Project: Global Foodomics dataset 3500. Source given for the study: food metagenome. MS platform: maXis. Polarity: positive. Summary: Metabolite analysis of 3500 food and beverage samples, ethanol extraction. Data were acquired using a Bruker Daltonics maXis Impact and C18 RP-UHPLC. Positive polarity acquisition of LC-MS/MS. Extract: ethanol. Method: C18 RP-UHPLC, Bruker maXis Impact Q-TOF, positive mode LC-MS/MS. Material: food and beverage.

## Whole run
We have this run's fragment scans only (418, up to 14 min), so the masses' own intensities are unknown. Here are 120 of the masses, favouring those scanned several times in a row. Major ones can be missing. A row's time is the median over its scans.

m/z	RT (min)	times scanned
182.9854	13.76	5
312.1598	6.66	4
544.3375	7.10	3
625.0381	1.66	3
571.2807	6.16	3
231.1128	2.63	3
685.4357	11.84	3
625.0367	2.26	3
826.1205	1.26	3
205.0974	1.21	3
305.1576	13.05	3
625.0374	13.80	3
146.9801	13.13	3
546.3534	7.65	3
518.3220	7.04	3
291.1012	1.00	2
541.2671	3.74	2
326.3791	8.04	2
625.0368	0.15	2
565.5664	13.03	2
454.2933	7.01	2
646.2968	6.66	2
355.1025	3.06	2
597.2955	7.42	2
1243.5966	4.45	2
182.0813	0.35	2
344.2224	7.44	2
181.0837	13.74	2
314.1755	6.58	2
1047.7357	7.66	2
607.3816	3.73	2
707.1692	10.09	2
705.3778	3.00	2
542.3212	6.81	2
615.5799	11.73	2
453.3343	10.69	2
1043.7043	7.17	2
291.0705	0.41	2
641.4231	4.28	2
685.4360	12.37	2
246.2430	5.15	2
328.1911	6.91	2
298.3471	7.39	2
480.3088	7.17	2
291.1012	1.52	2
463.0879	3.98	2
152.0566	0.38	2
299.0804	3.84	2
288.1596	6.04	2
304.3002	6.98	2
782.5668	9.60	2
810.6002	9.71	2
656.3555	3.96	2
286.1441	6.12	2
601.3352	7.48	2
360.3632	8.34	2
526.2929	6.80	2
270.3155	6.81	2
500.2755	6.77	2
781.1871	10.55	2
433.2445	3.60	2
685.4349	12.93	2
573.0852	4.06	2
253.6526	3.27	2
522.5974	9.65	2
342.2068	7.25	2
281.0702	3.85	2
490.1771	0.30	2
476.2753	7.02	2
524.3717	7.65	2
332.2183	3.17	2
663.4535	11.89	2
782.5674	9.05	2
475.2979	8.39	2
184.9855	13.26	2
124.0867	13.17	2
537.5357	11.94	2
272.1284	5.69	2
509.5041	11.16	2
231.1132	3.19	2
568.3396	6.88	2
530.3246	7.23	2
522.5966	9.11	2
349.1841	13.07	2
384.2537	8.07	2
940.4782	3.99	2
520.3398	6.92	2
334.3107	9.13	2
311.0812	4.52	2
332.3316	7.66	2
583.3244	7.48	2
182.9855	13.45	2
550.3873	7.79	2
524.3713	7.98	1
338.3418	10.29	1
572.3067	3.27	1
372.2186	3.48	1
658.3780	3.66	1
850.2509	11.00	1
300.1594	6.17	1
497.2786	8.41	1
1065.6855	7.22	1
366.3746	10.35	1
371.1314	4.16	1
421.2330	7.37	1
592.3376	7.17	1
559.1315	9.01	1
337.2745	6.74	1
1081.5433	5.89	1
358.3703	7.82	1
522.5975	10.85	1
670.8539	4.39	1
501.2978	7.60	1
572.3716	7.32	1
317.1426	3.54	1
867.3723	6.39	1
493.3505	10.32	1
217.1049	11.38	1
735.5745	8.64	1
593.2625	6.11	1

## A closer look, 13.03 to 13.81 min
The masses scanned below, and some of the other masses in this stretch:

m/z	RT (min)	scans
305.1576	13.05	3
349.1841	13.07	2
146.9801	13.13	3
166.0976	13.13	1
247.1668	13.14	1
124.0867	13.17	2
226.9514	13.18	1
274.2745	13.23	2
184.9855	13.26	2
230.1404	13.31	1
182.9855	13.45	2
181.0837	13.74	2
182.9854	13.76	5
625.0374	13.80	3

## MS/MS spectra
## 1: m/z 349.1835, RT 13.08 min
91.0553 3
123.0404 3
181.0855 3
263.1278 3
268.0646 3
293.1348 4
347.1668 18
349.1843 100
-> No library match. No confident formula.

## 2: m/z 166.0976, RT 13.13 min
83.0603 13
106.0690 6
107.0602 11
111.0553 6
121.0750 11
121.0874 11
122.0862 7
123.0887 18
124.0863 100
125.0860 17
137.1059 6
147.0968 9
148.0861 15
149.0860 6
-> C8H12N3O+; most likely C8H11N3O as [M+H]+. No structure assigned. This scan alone may not settle the call. (p = 0.82).
Peaks: 148.0861: C8H10N3+; 124.0863: C6H10N3+; 121.0750: C7H9N2+; 111.0553: C5H7N2O+; 107.0602: C6H7N2+; 83.0603: C4H7N2+

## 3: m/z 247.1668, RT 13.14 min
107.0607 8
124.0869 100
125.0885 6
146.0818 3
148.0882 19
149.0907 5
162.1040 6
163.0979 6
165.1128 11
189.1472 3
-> Tentative composition C12H19N6+. (p = 0.74).
Peaks: 165.1128: C8H13N4+; 163.0979: C8H11N4+; 124.0869: C6H10N3+; 107.0607: C6H7N2+

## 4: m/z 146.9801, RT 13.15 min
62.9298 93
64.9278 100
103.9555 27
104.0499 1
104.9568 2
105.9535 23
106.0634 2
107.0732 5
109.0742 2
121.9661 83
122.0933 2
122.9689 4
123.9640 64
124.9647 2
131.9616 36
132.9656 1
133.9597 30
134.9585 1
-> Reads as inorganic or metal-containing ion. (p = 0.80)

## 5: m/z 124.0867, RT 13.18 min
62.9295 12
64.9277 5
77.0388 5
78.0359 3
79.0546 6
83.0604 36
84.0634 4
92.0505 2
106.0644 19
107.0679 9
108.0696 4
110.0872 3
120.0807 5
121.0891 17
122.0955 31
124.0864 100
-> Tentative composition C6H10N3+.

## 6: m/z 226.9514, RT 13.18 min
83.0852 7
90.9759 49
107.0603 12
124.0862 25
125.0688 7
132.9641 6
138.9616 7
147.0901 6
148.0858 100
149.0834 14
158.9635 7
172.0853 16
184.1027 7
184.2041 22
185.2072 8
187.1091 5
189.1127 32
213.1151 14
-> Reads as salt cluster ion. This scan alone may not settle the call. (p = 0.78)

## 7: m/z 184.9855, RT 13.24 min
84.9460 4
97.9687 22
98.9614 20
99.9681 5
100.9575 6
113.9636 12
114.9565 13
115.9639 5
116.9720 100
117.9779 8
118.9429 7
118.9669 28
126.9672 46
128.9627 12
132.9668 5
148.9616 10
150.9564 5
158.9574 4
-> Reads as inorganic or metal-containing ion. (p = 0.80)

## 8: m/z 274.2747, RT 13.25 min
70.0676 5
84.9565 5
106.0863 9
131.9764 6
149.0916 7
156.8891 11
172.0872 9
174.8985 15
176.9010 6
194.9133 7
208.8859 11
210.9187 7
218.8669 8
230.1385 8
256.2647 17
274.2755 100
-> Composition C16H36NO2+; not identified further. This scan alone may not settle the call.

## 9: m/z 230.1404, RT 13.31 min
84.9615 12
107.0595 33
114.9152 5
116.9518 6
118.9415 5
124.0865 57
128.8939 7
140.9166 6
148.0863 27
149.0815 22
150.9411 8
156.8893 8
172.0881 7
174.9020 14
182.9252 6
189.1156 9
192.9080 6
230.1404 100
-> Tentative composition C12H16N5+. This scan alone may not settle the call. (p = 0.88).
Peaks: 230.1404: C12H16N5+ (precursor); 149.0815: C7H9N4+; 148.0863: C8H10N3+; 124.0865: C6H10N3+; 107.0595: C6H7N2+

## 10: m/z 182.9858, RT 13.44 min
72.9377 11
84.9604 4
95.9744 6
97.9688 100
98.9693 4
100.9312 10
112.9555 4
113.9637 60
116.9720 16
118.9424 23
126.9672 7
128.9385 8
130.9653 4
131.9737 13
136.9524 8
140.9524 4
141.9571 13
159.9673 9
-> Reads as inorganic or metal-containing ion. (p = 0.80)

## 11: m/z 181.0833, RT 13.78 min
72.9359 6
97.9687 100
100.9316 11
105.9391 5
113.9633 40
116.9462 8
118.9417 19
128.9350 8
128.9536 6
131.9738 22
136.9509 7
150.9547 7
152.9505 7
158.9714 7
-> Reads as inorganic or metal-containing ion. (p = 0.80)

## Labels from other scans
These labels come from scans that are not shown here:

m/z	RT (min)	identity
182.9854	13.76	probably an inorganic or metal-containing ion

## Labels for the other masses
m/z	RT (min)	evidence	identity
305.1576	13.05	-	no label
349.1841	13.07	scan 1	no label
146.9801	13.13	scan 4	probably an inorganic or metal-containing ion
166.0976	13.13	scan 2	probably C8H11N3O [M+H]+
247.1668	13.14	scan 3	tentatively C12H19N6+
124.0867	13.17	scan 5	tentatively C6H10N3+
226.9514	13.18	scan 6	probably a salt cluster ion
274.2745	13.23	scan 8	probably C16H36NO2+
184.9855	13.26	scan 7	probably an inorganic or metal-containing ion
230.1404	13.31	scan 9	tentatively C12H16N5+
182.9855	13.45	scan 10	probably an inorganic or metal-containing ion
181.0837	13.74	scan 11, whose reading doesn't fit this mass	no label
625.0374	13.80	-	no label